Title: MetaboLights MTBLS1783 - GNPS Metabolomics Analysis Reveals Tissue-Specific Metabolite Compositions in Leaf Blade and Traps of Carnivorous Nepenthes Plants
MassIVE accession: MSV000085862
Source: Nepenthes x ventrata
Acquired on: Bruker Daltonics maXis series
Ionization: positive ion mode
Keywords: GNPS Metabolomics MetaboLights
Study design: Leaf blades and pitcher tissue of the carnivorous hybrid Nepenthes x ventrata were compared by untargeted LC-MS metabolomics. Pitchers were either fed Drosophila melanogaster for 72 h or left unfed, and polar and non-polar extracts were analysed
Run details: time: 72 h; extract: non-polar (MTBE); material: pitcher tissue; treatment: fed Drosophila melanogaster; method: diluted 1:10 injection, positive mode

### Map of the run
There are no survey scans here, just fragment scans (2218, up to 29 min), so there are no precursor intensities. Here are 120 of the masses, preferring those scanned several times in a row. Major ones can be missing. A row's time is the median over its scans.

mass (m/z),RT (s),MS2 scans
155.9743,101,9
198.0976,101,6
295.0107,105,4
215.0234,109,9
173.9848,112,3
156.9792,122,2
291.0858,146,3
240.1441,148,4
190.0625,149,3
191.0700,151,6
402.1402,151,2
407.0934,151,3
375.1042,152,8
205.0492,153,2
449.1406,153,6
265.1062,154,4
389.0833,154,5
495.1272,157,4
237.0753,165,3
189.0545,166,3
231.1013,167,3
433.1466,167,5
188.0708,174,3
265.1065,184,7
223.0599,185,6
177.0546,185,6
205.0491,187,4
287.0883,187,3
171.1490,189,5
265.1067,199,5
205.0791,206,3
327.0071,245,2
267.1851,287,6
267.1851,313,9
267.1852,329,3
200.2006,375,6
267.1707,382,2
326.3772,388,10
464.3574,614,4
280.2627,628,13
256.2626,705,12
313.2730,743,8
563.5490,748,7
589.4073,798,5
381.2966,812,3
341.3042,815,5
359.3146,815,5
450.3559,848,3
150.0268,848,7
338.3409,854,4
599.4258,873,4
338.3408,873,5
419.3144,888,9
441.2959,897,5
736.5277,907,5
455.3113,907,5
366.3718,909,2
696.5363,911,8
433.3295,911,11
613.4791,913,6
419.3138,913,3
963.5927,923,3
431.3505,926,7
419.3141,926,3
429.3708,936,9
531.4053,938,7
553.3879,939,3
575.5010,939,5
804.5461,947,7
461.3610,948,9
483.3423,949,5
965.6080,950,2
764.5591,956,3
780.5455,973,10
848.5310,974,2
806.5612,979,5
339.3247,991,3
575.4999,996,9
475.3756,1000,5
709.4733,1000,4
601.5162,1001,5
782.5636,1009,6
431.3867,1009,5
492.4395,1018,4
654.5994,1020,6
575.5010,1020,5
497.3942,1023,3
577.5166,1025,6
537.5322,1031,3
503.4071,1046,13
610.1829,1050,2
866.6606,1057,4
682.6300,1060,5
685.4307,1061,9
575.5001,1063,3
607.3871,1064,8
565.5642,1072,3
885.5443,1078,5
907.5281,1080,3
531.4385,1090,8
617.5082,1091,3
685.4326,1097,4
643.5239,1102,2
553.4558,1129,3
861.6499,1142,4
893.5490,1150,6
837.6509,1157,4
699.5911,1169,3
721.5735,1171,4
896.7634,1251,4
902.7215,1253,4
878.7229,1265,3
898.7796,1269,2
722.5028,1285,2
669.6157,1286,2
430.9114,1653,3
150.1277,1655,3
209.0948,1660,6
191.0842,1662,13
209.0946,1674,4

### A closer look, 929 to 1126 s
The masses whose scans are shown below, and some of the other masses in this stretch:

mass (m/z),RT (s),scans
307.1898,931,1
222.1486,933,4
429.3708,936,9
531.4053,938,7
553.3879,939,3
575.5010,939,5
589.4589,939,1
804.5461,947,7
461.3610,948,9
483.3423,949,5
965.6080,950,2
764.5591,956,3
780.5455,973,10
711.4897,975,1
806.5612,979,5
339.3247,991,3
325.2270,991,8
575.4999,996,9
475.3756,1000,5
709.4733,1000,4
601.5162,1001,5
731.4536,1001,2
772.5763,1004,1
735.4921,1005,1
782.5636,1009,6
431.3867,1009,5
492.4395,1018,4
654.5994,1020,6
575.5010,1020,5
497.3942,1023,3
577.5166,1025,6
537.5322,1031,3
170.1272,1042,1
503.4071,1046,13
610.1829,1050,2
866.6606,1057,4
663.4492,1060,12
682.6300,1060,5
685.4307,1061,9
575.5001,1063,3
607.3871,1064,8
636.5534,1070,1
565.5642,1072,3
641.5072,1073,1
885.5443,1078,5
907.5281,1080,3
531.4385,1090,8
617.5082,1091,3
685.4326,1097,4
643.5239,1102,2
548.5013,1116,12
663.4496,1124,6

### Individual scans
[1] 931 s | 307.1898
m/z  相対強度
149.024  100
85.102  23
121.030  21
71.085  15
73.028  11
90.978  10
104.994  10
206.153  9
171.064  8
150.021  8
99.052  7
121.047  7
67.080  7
C18H27O4+; most likely C18H26O4 as [M+H]+. No structure assigned. Confidence 0.86.
Annotated peaks:
m/z 71.085 C5H11+
m/z 73.028 C3H5O2+
m/z 85.102 C6H13+
m/z 149.024 C8H5O3+
m/z 171.064 C8H11O4+
Ranked candidates for C18H26O4 [M+H]+:
Dipentyl phthalate, CCCCCOC(=O)c1ccccc1C(=O)OCCCCC 0.29
Monoisodecyl phthalate, CC(C)CCCCCCCOC(=O)c1ccccc1C(=O)O 0.03
Diisopentyl phthalate, CC(C)CCOC(=O)c1ccccc1C(=O)OCCC(C)C 0.03
2-{[(6-ethyloctyl)oxy]carbonyl}benzoic acid, CCC(CC)CCCCCOC(=O)c1ccccc1C(=O)O 0.03
other 0.62

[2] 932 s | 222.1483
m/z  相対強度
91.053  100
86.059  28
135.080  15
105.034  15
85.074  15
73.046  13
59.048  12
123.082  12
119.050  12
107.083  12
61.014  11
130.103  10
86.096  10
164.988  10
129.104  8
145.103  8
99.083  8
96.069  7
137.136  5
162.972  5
Ion formula C13H20NO2+; adduct and structure open. Confidence 0.97.
Annotated peaks:
m/z 59.048 C3H7O+
m/z 86.059 C4H8NO+
m/z 86.096 C5H12N+
m/z 91.053 C7H7+
m/z 105.034 C7H5O+
m/z 119.050 C8H7O+
m/z 135.080 C9H11O+

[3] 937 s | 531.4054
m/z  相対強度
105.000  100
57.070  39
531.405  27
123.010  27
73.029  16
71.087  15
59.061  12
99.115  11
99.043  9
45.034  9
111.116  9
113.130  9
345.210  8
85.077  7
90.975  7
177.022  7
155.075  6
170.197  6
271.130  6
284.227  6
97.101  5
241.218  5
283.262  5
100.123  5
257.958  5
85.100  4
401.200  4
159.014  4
C30H59O5S+; most likely C30H58O5S as [M+H]+. No structure assigned. Confidence 0.96.
Annotated peaks:
m/z 45.034 C2H5O+
m/z 57.070 C4H9+
m/z 71.087 C5H11+
m/z 73.029 C3H5O2+
m/z 85.100 C6H13+
m/z 97.101 C7H13+
m/z 99.043 C5H7O2+
m/z 99.115 C7H15+
m/z 105.000 C3H5O2S+
m/z 111.116 C8H15+
m/z 123.010 C3H7O3S+
m/z 177.022 C6H9O4S+
m/z 283.262 C18H35O2+
m/z 345.210 C18H33O4S+
m/z 531.405 C30H59O5S+ (precursor)
Ranked candidates for C30H58O5S [M+H]+:
Didodecyl 3,3'-sulphinylbispropionate, CCCCCCCCCCCCOC(=O)CC[S+]([O-])CCC(=O)OCCCCCCCCCCCC 0.21
CCCCCCC(CCCC)COC(=O)CC[S+]([O-])CCC(=O)OCC(CCCC)CCCCCC (in silico) 0.04
CCCCCCCCCCCCOC(=O)CCSCCC(=O)OCCCCCCC(O)CCCCC 0.04
other 0.71

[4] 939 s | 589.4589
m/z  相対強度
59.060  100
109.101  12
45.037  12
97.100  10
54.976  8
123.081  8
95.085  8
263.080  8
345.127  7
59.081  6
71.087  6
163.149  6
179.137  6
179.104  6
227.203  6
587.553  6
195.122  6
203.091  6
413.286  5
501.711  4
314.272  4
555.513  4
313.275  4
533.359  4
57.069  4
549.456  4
Low-mass fragments fit 163.149 C12H19+, 123.081 C8H11O+, 97.100 C7H13+, 59.060 C2H7N2+.

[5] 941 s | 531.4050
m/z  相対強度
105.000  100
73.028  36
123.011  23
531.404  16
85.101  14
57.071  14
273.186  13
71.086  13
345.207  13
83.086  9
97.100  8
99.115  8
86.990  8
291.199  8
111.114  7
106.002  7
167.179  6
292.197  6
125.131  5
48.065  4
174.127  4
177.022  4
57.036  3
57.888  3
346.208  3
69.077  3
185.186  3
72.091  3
Level 3: C30H58O5S | [M+H]+ | CCCCCCCCCCCCOC(=O)CCSCCC(=O)OCCCCCCC(O)CCCCC or isomer Chain, branch and double-bond positions are not determined.
Annotated peaks:
m/z 71.086 C5H11+
m/z 73.028 C3H5O2+
m/z 83.086 C6H11+
m/z 85.101 C6H13+
m/z 97.100 C7H13+
m/z 99.115 C7H15+
m/z 105.000 C3H5O2S+
m/z 123.011 C3H7O3S+
m/z 125.131 C9H17+
m/z 167.179 C12H23+
m/z 177.022 C6H9O4S+
m/z 291.199 C15H31O3S+
m/z 345.207 C18H33O4S+
m/z 531.404 C30H59O5S+ (precursor)

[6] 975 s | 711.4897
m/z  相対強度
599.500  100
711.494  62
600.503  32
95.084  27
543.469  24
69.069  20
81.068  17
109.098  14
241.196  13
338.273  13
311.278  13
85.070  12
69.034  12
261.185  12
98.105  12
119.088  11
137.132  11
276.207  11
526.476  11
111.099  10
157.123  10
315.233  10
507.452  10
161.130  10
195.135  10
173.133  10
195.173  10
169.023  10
Low-mass fragments fit 157.123 C9H17O2+, 69.069 C5H9+.

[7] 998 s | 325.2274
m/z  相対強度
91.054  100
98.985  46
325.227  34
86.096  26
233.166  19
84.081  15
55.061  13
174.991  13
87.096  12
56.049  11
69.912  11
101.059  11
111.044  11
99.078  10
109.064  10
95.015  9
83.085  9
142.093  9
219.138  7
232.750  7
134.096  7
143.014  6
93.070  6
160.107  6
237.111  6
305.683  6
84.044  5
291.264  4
Ion formula C21H29N2O+; adduct and structure open. Confidence 0.98.
Annotated peaks:
m/z 56.049 C3H6N+
m/z 83.085 C6H11+
m/z 84.044 C4H6NO+
m/z 84.081 C5H10N+
m/z 86.096 C5H12N+
m/z 91.054 C7H7+
m/z 93.070 C7H9+
m/z 109.064 C7H9O+
m/z 134.096 C9H12N+
m/z 233.166 C14H21N2O+
m/z 325.227 C21H29N2O+ (precursor)

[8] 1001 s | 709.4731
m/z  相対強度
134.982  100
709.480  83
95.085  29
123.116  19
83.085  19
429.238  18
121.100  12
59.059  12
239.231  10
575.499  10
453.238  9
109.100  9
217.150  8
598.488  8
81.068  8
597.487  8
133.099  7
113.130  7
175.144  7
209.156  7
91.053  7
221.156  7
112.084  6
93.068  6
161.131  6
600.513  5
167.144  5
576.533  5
Ion formula probably C38H71NaO8P+. This scan alone may not settle the call. Confidence 0.71.
Annotated peaks:
m/z 83.085 C6H11+
m/z 95.085 C7H11+
m/z 121.100 C9H13+
m/z 123.116 C9H15+
m/z 134.982 CH5NaO4P+
m/z 453.238 C22H39NaO6P+
m/z 709.480 C38H71NaO8P+ (precursor)
Ranked candidates for C38H71O8P [M+Na]+:
CCCCCC=CCC=CCCCCCCCC(=O)OC(COC(=O)CCCCCCCCCCCCCCC)COP(=O)(O)OC 0.04
CCCCCC=CCC=CCCCCCCCCCC(=O)OC(COC(=O)CCCCCCCCCCCCC)COP(=O)(O)OC 0.03
CCCCCCC=CCC=CCCCCCCCCCC(=O)OC(COC(=O)CCCCCCCCCCCC)COP(=O)(O)OC 0.03
CCCCCC=CCC=CCCCCCCCCCCCC(=O)OC(COC(=O)CCCCCCCCCCC)COP(=O)(O)OC 0.03
CCCCCCC=CCC=CCCCCCCCC(=O)OC(COC(=O)CCCCCCCCCCCCCC)COP(=O)(O)OC 0.03
other 0.84

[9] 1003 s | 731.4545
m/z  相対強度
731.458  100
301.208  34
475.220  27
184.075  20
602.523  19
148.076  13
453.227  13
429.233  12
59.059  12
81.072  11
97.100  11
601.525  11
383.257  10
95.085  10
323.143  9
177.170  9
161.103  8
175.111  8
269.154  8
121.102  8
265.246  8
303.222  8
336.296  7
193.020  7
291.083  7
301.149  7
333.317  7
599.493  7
Low-mass fragments fit 121.102 C9H13+, 97.100 C7H13+, 95.085 C7H11+, 59.059 C2H7N2+.

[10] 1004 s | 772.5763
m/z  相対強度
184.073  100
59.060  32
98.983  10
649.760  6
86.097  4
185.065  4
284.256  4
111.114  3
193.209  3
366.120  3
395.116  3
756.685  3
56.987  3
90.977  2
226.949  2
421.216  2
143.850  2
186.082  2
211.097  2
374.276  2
Ion formula probably C43H83NO8P+.
Annotated peaks:
m/z 98.983 H4O4P+

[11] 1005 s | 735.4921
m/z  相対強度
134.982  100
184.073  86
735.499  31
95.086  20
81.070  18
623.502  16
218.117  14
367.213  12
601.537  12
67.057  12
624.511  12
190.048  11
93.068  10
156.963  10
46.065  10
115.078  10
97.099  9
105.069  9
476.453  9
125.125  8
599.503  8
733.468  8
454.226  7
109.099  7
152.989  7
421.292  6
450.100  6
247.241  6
Low-mass fragments fit 95.086 C7H11+, 81.070 C6H9+, 46.065 C2H8N+.

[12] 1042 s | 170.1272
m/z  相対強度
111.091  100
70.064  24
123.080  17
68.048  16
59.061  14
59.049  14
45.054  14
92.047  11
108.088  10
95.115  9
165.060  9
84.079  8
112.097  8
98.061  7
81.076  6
Ranked ion formulas (unconfirmed): C8H16N3O+ 0.17. Low-mass fragments fit 111.091 C6H11N2+, 84.079 C5H10N+, 70.064 C4H8N+, 59.061 C2H7N2+, 59.049 C3H7O+. Commonly read as 70.064 (proline immonium), though other structures fit.

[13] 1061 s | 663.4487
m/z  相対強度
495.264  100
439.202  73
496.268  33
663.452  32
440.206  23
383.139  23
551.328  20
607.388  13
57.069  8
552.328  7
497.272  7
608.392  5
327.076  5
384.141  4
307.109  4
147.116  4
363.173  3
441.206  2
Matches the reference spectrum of Tris(2,4-di-tert-butylphenyl)phosphate. Formula C42H63O4P, ion [M+H]+, structure CC(C)(C)c1ccc(OP(=O)(Oc2ccc(C(C)(C)C)cc2C(C)(C)C)Oc2ccc(C(C)(C)C)cc2C(C)(C)C)c(C(C)(C)C)c1.
Annotated peaks:
m/z 383.139 C22H24O4P+
m/z 439.202 C26H32O4P+
m/z 495.264 C30H40O4P+
m/z 551.328 C34H48O4P+
m/z 607.388 C38H56O4P+
m/z 663.452 C42H64O4P+ (precursor)

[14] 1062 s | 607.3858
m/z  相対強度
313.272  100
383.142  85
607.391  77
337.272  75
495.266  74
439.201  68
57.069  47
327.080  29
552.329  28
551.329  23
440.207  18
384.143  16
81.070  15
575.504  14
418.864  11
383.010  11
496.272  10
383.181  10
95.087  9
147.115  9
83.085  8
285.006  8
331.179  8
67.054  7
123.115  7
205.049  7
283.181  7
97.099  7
C38H56O4P+; most likely C38H55O4P as [M+H]+. No structure assigned. Confidence 0.91.
Annotated peaks:
m/z 57.069 C4H9+
m/z 67.054 C5H7+
m/z 81.070 C6H9+
m/z 83.085 C6H11+
m/z 95.087 C7H11+
m/z 123.115 C9H15+
m/z 147.115 C11H15+
m/z 383.142 C22H24O4P+
m/z 439.201 C26H32O4P+
m/z 495.266 C30H40O4P+
m/z 551.329 C34H48O4P+
m/z 607.391 C38H56O4P+ (precursor)
Ranked candidates for C38H55O4P [M+H]+:
CC(C)(C)c1ccc(OP(=O)(Oc2ccc(C(C)(C)C)cc2C(C)(C)C)Oc2ccc(C(C)(C)C)cc2C(C)(C)C)cc1 (in silico) 0.12
(2-tert-butylphenyl) bis(2,4-ditert-butylphenyl) phosphate, CC(C)(C)c1ccc(OP(=O)(Oc2ccccc2C(C)(C)C)Oc2ccc(C(C)(C)C)cc2C(C)(C)C)c(C(C)(C)C)c1 0.03
other 0.85

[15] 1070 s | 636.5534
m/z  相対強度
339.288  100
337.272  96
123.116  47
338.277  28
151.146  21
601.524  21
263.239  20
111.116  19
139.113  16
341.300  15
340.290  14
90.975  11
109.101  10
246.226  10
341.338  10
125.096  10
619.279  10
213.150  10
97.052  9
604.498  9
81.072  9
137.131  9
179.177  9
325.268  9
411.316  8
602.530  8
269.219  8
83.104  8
diacylglycerol; DG 18:1_18:2; C39H70O5; [M+NH4]+. Chain lengths come from the fragments; sn-positions and double-bond positions are open.
Annotated peaks:
m/z 109.101 C8H13+
m/z 111.116 C8H15+
m/z 123.116 C9H15+
m/z 125.096 C8H13O+
m/z 137.131 C10H17+
m/z 337.272 C21H37O3+
m/z 339.288 C21H39O3+
m/z 341.338 C22H45O2+

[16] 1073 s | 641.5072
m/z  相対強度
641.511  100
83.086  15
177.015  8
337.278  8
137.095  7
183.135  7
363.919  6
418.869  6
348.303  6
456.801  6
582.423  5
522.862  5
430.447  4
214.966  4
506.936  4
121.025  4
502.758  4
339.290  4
Appears at about the same time as scan 15, and together they fit one molecule, C39H70O5, as [M+NH4]+ there and [M+Na]+ here. That would make the ion C39H70NaO5+.
Annotated peaks:
m/z 83.086 C6H11+
m/z 121.025 C5H6NaO2+
m/z 137.095 C9H13O+
m/z 177.015 C7H6NaO4+
m/z 183.135 C9H20NaO2+
m/z 339.290 C21H39O3+
m/z 641.511 C39H70NaO5+ (precursor)

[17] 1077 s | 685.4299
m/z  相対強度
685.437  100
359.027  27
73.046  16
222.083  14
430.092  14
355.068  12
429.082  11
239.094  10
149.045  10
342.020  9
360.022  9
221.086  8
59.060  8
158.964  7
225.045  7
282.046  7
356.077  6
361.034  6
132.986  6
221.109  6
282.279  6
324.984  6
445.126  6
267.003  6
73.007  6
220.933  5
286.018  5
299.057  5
Ion formula C42H63NaO4P+; adduct and structure open. This ion alone may not settle the call.

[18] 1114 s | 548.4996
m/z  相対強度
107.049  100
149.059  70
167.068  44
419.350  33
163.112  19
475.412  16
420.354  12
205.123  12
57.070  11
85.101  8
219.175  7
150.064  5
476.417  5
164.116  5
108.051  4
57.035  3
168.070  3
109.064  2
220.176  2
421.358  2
Likely Irganox 1076, CCCCCCCCCCCCCCCCCCOC(=O)CCc1cc(C(C)(C)C)c(O)c(C(C)(C)C)c1 or a close isomer (C35H62O3, [M+NH4]+). Confidence 0.72.
Annotated peaks:
m/z 57.070 C4H9+
m/z 85.101 C6H13+
m/z 107.049 C7H7O+
m/z 149.059 C9H9O2+
m/z 163.112 C11H15O+
m/z 167.068 C9H11O3+
m/z 205.123 C13H17O2+
m/z 219.175 C15H23O+
m/z 419.350 C27H47O3+
m/z 475.412 C31H55O3+

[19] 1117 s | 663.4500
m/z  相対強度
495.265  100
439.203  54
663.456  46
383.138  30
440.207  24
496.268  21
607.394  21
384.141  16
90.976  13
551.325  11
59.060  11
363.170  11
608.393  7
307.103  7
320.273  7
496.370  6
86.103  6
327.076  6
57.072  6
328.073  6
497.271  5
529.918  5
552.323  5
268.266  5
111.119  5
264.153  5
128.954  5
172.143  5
C42H63O4P, [M+H]+: Tris(2,4-di-tert-butylphenyl)phosphate or an isomer (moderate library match). CC(C)(C)c1ccc(OP(=O)(Oc2ccc(C(C)(C)C)cc2C(C)(C)C)Oc2ccc(C(C)(C)C)cc2C(C)(C)C)c(C(C)(C)C)c1.
Annotated peaks:
m/z 383.138 C22H24O4P+
m/z 439.203 C26H32O4P+
m/z 495.265 C30H40O4P+
m/z 551.325 C34H48O4P+
m/z 607.394 C38H56O4P+
m/z 663.456 C42H64O4P+ (precursor)

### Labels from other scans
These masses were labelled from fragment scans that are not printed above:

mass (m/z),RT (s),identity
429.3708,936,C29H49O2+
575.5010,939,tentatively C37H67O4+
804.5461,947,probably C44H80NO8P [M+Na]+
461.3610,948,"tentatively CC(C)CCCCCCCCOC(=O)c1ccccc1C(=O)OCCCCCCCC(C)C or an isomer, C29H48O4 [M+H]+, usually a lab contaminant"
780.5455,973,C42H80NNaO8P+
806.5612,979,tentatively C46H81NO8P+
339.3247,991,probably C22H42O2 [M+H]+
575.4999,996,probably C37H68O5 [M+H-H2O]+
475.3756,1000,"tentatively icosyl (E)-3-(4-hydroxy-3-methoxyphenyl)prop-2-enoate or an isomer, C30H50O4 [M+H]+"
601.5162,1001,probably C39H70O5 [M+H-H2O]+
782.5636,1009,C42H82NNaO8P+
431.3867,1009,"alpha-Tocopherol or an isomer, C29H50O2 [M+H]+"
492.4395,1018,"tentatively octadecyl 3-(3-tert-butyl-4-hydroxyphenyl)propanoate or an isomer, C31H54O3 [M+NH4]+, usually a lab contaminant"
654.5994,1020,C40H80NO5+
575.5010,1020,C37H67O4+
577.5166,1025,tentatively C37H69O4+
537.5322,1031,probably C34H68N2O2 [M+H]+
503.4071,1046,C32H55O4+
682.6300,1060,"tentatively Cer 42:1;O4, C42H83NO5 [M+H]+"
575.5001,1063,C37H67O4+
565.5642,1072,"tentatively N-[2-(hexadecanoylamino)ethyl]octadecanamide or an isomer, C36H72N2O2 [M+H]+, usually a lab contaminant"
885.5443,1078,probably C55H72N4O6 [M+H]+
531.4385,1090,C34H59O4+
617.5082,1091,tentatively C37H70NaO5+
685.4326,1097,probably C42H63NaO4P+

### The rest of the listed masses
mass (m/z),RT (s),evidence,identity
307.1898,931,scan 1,probably C18H26O4 [M+H]+
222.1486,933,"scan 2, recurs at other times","C13H20NO2+ (perhaps background, or a peak's tail)"
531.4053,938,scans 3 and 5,"tentatively CCCCCCCCCCCCOC(=O)CCSCCC(=O)OCCCCCCC(O)CCCCC or an isomer, C30H58O5S [M+H]+, usually a lab contaminant"
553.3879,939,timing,"probably [M+Na]+ of the molecule that gives 531.4053 (tentatively CCCCCCCCCCCCOC(=O)CCSCCC(=O)OCCCCCCC(O)CCCCC or an isomer), usually a lab contaminant"
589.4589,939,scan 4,unknown
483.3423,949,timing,"probably [M+Na]+ of the molecule that gives 461.3610 (C29H48O4), usually a lab contaminant"
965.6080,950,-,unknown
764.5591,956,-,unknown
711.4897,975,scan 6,unknown
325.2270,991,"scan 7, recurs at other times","C21H29N2O+ (perhaps background, or a peak's tail)"
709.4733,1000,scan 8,tentatively C38H71NaO8P+
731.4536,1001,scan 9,unknown
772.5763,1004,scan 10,tentatively C43H83NO8P+
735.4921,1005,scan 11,unknown
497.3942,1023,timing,"probably [M+Na]+ of the molecule that gives 492.4395 (C31H54O3), usually a lab contaminant"
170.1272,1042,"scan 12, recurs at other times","unknown (perhaps background, or a peak's tail)"
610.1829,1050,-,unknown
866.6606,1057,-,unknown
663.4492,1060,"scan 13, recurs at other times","putatively Tris(2,4-di-tert-butylphenyl)phosphate, C42H63O4P [M+H]+, usually a lab contaminant (perhaps background, or a peak's tail)"
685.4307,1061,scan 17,probably C42H63NaO4P+
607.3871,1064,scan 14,probably C38H55O4P [M+H]+
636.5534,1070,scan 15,"DG 18:1_18:2, C39H70O5 [M+NH4]+"
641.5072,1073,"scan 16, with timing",probably [M+Na]+ of the molecule that gives 636.5534 (DG 18:1_18:2)
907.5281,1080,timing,probably [M+Na]+ of the molecule that gives 885.5443 (C55H72N4O6)
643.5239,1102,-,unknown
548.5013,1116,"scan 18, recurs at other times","likely Irganox 1076 or an isomer, C35H62O3 [M+NH4]+, usually a lab contaminant (perhaps background, or a peak's tail)"
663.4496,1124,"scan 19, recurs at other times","tentatively Tris(2,4-di-tert-butylphenyl)phosphate or an isomer, C42H63O4P [M+H]+, usually a lab contaminant (perhaps background, or a peak's tail)"

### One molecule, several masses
- At 938 s, 2 masses probably come from one molecule, tentatively CCCCCCCCCCCCOC(=O)CCSCCC(=O)OCCCCCCC(O)CCCCC or an isomer (C30H58O5S), usually a lab contaminant: 531.4053 [M+H]+ and 553.3879 [M+Na]+.
- At 948 s, 2 masses probably come from one molecule, tentatively CC(C)CCCCCCCCOC(=O)c1ccccc1C(=O)OCCCCCCCC(C)C or an isomer (C29H48O4), usually a lab contaminant: 461.3610 [M+H]+ and 483.3423 [M+Na]+.
- At 1018 s, 2 masses probably come from one molecule, tentatively octadecyl 3-(3-tert-butyl-4-hydroxyphenyl)propanoate or an isomer (C31H54O3), usually a lab contaminant: 492.4395 [M+NH4]+ and 497.3942 [M+Na]+.
- At 1070 s, 2 masses probably come from one molecule, DG 18:1_18:2 (C39H70O5): 636.5534 [M+NH4]+ and 641.5072 [M+Na]+.
- At 1078 s, 2 masses probably come from one molecule, C55H72N4O6: 885.5443 [M+H]+ and 907.5281 [M+Na]+.